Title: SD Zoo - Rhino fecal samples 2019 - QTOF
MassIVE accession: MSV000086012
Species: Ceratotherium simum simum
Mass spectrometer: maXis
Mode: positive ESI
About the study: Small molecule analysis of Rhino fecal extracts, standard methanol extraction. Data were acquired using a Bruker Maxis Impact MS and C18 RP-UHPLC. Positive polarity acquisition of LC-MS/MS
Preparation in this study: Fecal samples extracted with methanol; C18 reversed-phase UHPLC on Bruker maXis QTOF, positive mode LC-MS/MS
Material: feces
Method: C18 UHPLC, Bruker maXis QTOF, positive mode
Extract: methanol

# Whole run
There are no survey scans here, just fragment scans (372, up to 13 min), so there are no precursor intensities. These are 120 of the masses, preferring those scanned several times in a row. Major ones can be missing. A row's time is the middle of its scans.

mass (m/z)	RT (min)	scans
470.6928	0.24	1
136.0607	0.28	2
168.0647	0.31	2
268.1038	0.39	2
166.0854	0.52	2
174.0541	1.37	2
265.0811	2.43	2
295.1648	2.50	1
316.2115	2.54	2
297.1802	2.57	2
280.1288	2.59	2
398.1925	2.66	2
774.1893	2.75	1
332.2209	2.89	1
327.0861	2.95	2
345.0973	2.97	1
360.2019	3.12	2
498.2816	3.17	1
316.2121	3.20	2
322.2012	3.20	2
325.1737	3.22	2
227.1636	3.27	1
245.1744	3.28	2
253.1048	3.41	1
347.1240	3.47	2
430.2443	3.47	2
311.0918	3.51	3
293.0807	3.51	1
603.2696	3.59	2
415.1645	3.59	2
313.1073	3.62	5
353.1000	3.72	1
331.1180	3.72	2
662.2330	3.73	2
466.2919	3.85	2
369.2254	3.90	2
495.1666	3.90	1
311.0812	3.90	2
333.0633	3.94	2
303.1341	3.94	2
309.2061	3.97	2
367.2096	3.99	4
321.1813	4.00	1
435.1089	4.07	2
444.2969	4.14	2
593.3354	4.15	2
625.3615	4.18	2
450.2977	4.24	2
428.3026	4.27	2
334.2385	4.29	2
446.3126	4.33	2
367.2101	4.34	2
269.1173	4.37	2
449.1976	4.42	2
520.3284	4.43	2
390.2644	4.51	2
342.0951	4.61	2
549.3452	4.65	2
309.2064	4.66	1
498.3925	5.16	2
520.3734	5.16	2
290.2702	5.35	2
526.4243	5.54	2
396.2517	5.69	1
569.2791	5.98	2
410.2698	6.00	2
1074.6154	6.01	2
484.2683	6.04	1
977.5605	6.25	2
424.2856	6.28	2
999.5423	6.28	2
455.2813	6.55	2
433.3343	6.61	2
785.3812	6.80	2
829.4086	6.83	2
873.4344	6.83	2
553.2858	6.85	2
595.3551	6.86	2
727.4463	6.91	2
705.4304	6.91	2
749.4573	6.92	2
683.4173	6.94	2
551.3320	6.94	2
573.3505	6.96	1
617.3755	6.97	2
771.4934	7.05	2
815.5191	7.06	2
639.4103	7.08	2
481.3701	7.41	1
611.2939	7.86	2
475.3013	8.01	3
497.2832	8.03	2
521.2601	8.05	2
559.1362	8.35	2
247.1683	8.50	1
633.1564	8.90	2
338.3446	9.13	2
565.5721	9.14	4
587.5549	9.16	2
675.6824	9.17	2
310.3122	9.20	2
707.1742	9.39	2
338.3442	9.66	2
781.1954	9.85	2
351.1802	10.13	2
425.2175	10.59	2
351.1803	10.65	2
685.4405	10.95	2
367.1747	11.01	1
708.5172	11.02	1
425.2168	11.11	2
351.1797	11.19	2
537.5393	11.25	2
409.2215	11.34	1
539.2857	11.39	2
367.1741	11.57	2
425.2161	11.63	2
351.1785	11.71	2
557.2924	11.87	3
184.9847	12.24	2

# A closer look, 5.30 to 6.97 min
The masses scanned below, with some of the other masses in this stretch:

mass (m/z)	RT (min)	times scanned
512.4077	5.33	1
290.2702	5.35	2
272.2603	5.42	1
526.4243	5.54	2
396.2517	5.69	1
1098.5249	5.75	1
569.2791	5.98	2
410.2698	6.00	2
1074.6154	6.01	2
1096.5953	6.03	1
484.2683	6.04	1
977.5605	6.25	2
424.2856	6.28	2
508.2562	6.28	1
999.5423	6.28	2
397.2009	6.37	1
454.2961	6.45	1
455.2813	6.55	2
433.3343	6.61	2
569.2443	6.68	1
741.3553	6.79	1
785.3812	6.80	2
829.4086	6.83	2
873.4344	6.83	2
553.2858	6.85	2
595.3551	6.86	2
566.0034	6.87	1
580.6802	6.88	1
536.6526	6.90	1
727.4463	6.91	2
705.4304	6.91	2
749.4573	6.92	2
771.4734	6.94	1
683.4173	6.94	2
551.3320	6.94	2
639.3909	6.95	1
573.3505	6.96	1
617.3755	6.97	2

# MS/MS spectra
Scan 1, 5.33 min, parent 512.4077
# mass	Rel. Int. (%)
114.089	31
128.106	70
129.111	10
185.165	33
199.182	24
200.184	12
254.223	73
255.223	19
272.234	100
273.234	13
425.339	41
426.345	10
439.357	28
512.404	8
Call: C28H54N3O5+; most likely C28H53N3O5 as [M+H]+. No structure assigned. Estimated probability 0.80.
Peaks:
128.106 = C7H14NO+
185.165 = C10H21N2O+
199.182 = C11H23N2O+
254.223 = C14H28N3O+
272.234 = C14H30N3O2+
273.234 = C18H29N2+
425.339 = C24H45N2O4+ (C4H9NO lost)
512.404 = C28H54N3O5+ precursor

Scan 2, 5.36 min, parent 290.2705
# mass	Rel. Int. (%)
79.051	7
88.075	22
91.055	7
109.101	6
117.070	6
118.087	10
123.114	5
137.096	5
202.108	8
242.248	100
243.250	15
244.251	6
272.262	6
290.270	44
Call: Best ion formula, uncertain: C16H36NO3+. Estimated probability 0.50.
Structure candidates for C16H36NO3 [M]+, most likely first:
0.43 dodecyl-hydroxy-bis(2-hydroxyethyl)azanium, CCCCCCCCCCCC[N+](O)(CCO)CCO
0.57 not listed
Peaks:
88.075 = C4H10NO+
91.055 = C7H7+
109.101 = C8H13+
118.087 = C5H12NO2+ (C11H24O lost)
137.096 = C9H13O+
242.248 = C15H32NO+ (CH4O2 lost)
290.270 = C16H36NO3+ precursor

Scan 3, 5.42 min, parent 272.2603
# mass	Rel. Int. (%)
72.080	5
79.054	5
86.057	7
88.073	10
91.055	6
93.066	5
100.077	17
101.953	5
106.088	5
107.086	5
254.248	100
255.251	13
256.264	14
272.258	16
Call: C16H34NO2+; most likely C16H33NO2 as [M+H]+. No structure assigned. Estimated probability 0.78.
Structure candidates for C16H33NO2 [M+H]+, most likely first:
0.11 CCCCCCCCCCCCN1CCOC(O)C1 (in silico)
0.89 not listed
Peaks:
72.080 = C4H10N+
79.054 = C6H7+
91.055 = C7H7+
100.077 = C5H10NO+ (C11H24O lost)
107.086 = C8H11+
254.248 = C16H32NO+ (H2O lost)
272.258 = C16H34NO2+ precursor

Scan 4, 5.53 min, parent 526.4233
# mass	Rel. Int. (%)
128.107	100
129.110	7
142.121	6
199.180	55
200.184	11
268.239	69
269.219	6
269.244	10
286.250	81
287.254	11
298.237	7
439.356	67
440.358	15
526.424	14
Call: C29H56N3O5+; most likely C29H55N3O5 as [M+H]+. No structure assigned. Estimated probability 0.84.
Peaks:
128.107 = C7H14NO+
142.121 = C8H16NO+
199.180 = C11H23N2O+
268.239 = C15H30N3O+
286.250 = C15H32N3O2+
298.237 = C17H32NO3+
526.424 = C29H56N3O5+ precursor

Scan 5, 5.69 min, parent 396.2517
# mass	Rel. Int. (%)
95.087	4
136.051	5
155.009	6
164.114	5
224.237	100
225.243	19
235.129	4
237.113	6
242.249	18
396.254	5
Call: Best ion formula, uncertain: C18H39NO6P+. Estimated probability 0.51.
Peaks:
224.237 = C15H30N+ (C3H9O6P lost)
242.249 = C15H32NO+ (C3H7O5P lost)
396.254 = C18H39NO6P+ precursor

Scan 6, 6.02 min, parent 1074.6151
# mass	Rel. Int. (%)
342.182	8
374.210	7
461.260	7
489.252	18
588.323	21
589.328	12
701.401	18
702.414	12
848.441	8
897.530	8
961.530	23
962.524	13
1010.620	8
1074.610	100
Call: Tentatively CCC(C)C1N=C(O)C(CC(C)C)N=C(O)C(CC[S+](C)[O-])N=C(O)C(C(C)CC)N=C(O)C(C(C)C)N=C(O)C(Cc2ccccc2)N=C(O)C(Cc2ccccc2)N=C(O)C2CCCN2C(=O)C2CCCN2C1=O or a related isomer (C56H83N9O10S, [M+H]+). A better scan would help confirm this. Estimated probability 0.51.
Structure candidates for C56H83N9O10S [M+H]+, most likely first:
0.35 CCC(C)C1N=C(O)C(CC(C)C)N=C(O)C(CC[S+](C)[O-])N=C(O)C(C(C)CC)N=C(O)C(C(C)C)N=C(O)C(Cc2ccccc2)N=C(O)C(Cc2ccccc2)N=C(O)C2CCCN2C(=O)C2CCCN2C1=O
0.11 Cyclolinopeptide C, CCC(C)C1NC(=O)C(CC[S+](C)[O-])NC(=O)C(C(C)CC)NC(=O)C(C(C)C)NC(=O)C(Cc2ccccc2)NC(=O)C(Cc2ccccc2)NC(=O)C2CCCN2C(=O)C2CCCN2C(=O)C(C(C)CC)NC1=O
0.54 not listed

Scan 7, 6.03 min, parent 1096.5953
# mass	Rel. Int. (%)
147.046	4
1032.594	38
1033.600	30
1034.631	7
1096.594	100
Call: Comes out with scan 6, and the two masses fit one molecule, C56H83N9O10S, as [M+H]+ there and [M+Na]+ here. That would make the ion C56H83N9NaO10S+.

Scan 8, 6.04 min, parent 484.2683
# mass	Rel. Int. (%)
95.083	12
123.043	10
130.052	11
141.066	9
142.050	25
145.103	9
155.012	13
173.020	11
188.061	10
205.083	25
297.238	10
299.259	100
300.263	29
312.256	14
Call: Likely the lipid LPS 15:0 (C21H42NO9P, [M+H]+). Estimated probability 0.84.
Peaks:
141.066 = C4H14O3P+
142.050 = C6H8NO3+
173.020 = C3H10O6P+
299.259 = C18H35O3+ (C3H8NO6P lost)
312.256 = C18H34NO3+ (C3H9O6P lost)

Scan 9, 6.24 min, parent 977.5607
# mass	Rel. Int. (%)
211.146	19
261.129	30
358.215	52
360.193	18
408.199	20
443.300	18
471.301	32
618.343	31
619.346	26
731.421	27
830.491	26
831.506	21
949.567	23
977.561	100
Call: Tentatively Cyclolinopeptide E, CCC(C)C1NC(=O)C(Cc2ccccc2)NC(=O)C(C(C)CC)NC(=O)C2CCCN2C(=O)C(Cc2ccccc2)NC(=O)C(C(C)C)NC(=O)C(C(C)CC)NC(=O)C(CC[S+](C)[O-])NC1=O or a related isomer (C51H76N8O9S, [M+H]+). A better scan would help confirm this. Estimated probability 0.52.

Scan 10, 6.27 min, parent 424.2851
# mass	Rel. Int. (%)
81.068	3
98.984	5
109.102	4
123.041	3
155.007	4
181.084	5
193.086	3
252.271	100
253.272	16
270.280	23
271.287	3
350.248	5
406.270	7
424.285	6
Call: Likely the lipid LPE O-15:1 (C20H42NO6P, [M+H]+). Estimated probability 0.88.
Peaks:
98.984 = H4O4P+
252.271 = C17H34N+ (C3H9O6P lost)
270.280 = C17H36NO+ (C3H7O5P lost)
350.248 = C17H37NO4P+ (C3H6O2 lost)
406.270 = C20H41NO5P+ (H2O lost)
424.285 = C20H43NO6P+ precursor

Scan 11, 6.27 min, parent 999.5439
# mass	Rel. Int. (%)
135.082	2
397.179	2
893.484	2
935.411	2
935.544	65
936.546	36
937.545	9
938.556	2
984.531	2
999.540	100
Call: Elutes with scan 9, and the two masses fit one molecule, C51H76N8O9S, as [M+H]+ there and [M+Na]+ here. That would make the ion C51H76N8NaO9S+.
Structure candidates for C51H76N8O9S [M+Na]+, most likely first:
0.43 CCC(C)C1N=C(O)C(Cc2ccccc2)N=C(O)C(CC(C)C)N=C(O)C2CCCN2C(=O)C(Cc2ccccc2)N=C(O)C(C(C)C)N=C(O)C(CC(C)C)N=C(O)C(CC[S+](C)[O-])N=C1O
0.10 Cyclolinopeptide E, CCC(C)C1NC(=O)C(Cc2ccccc2)NC(=O)C(C(C)CC)NC(=O)C2CCCN2C(=O)C(Cc2ccccc2)NC(=O)C(C(C)C)NC(=O)C(C(C)CC)NC(=O)C(CC[S+](C)[O-])NC1=O
0.47 not listed

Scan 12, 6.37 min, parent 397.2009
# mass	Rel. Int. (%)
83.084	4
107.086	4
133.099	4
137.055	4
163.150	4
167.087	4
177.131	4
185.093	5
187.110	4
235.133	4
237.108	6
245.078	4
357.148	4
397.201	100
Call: Best ion formula, uncertain: C22H30NaO5+. A better scan would help confirm this. Estimated probability 0.73.
Peaks:
83.084 = C6H11+
107.086 = C8H11+
185.093 = C11H14NaO+
235.133 = C14H19O3+ (C8H11NaO2 lost)
237.108 = C11H18NaO4+ (C11H12O lost)
245.078 = C12H14NaO4+ (C10H16O lost)
397.201 = C22H30NaO5+ precursor

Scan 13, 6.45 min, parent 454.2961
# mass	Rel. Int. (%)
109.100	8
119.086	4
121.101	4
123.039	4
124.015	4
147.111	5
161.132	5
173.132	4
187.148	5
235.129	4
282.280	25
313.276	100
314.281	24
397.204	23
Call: Likely the lipid LPE 16:0 (C21H44NO7P, [M+H]+). Estimated probability 0.79.
Peaks:
119.086 = C9H11+
121.101 = C9H13+
124.015 = C2H7NO3P+
161.132 = C12H17+
173.132 = C13H17+
187.148 = C14H19+
282.280 = C18H36NO+ (C3H9O6P lost)
313.276 = C19H37O3+ (C2H8NO4P lost)

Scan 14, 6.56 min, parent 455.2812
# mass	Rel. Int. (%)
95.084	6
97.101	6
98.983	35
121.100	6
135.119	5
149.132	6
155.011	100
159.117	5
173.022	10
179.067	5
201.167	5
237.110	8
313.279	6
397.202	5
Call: Best ion formula, uncertain: C21H44O8P+. A better scan would help confirm this. Estimated probability 0.62.
Peaks:
95.084 = C7H11+
97.101 = C7H13+
98.983 = H4O4P+
121.100 = C9H13+
149.132 = C11H17+
155.011 = C3H8O5P+
159.117 = C12H15+

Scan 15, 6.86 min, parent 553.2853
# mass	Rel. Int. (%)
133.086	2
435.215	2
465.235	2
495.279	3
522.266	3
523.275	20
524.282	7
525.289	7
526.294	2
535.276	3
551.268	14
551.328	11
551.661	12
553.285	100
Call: Mass differences fit H2O to 535.276, CO to 525.289, CH2O to 523.275.

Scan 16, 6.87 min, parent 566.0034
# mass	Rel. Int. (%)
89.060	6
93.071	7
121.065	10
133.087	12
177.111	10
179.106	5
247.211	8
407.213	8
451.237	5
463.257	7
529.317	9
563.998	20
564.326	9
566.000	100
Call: Small ions: 93.071 C7H9+, 89.060 C4H9O2+.

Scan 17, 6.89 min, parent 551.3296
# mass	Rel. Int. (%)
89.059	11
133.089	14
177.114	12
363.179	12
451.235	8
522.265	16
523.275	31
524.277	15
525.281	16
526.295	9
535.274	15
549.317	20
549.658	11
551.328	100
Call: Small ions: 89.059 C4H9O2+.

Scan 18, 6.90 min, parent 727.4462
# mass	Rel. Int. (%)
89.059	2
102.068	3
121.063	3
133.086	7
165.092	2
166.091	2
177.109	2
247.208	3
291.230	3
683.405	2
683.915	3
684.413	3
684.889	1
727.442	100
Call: Best ion formula, uncertain: C35H67O15+.

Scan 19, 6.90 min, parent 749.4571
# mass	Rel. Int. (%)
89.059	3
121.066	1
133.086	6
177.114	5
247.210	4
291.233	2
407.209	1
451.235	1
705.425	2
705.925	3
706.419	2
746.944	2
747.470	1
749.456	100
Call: Best ion formula, uncertain: C34H69O17+. A better scan would help confirm this.

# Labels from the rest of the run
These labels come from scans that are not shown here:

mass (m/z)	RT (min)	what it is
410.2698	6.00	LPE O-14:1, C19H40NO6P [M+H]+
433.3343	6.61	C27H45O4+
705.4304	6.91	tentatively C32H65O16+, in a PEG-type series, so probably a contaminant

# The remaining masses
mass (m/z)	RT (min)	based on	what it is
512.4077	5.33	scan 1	probably C28H53N3O5 [M+H]+
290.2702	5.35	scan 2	tentatively C16H36NO3+
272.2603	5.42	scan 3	probably C16H33NO2 [M+H]+
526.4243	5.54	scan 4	probably C29H55N3O5 [M+H]+
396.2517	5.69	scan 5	tentatively C18H39NO6P+
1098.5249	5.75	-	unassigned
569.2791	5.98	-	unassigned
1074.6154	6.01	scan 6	tentatively CCC(C)C1N=C(O)C(CC(C)C)N=C(O)C(CC[S+](C)[O-])N=C(O)C(C(C)CC)N=C(O)C(C(C)C)N=C(O)C(Cc2ccccc2)N=C(O)C(Cc2ccccc2)N=C(O)C2CCCN2C(=O)C2CCCN2C1=O or an isomer, C56H83N9O10S [M+H]+
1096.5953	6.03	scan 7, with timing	probably [M+Na]+ of the molecule that gives 1074.6154 (C56H83N9O10S)
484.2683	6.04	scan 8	likely LPS 15:0, C21H42NO9P [M+H]+
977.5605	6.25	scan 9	tentatively Cyclolinopeptide E or an isomer, C51H76N8O9S [M+H]+
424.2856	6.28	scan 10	likely LPE O-15:1, C20H42NO6P [M+H]+
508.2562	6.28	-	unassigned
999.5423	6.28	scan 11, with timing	probably [M+Na]+ of the molecule that gives 977.5605 (tentatively Cyclolinopeptide E or an isomer)
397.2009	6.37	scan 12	tentatively C22H30NaO5+
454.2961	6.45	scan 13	likely LPE 16:0, C21H44NO7P [M+H]+
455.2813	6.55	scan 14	tentatively C21H44O8P+
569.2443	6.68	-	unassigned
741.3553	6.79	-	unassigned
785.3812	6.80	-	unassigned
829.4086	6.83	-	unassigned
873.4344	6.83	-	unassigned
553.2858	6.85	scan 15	unassigned
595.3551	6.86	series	likely a PEG-type polymer or detergent, in a series 44.026 Da apart in neutral mass
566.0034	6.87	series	likely a PEG-type polymer or detergent, in a series 44.026 Da apart in neutral mass
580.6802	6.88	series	likely a PEG-type polymer or detergent, in a series 44.026 Da apart in neutral mass
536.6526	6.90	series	likely a PEG-type polymer or detergent, in a series 44.026 Da apart in neutral mass
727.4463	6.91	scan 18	tentatively C35H67O15+, in a PEG-type series, so probably a contaminant
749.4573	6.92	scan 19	tentatively C34H69O17+, in a PEG-type series, so probably a contaminant
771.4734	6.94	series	likely a PEG-type polymer or detergent, in a series 44.026 Da apart in neutral mass
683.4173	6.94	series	likely a PEG-type polymer or detergent, in a series 44.026 Da apart in neutral mass
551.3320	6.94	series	likely a PEG-type polymer or detergent, in a series 44.026 Da apart in neutral mass
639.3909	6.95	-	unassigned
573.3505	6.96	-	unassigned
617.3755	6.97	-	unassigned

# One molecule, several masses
- At 6.01 min, 2 masses probably come from one molecule, tentatively CCC(C)C1N=C(O)C(CC(C)C)N=C(O)C(CC[S+](C)[O-])N=C(O)C(C(C)CC)N=C(O)C(C(C)C)N=C(O)C(Cc2ccccc2)N=C(O)C(Cc2ccccc2)N=C(O)C2CCCN2C(=O)C2CCCN2C1=O or an isomer (C56H83N9O10S): 1074.6154 [M+H]+ and 1096.5953 [M+Na]+.
- At 6.25 min, 2 masses probably come from one molecule, tentatively Cyclolinopeptide E or an isomer (C51H76N8O9S): 977.5605 [M+H]+ and 999.5423 [M+Na]+.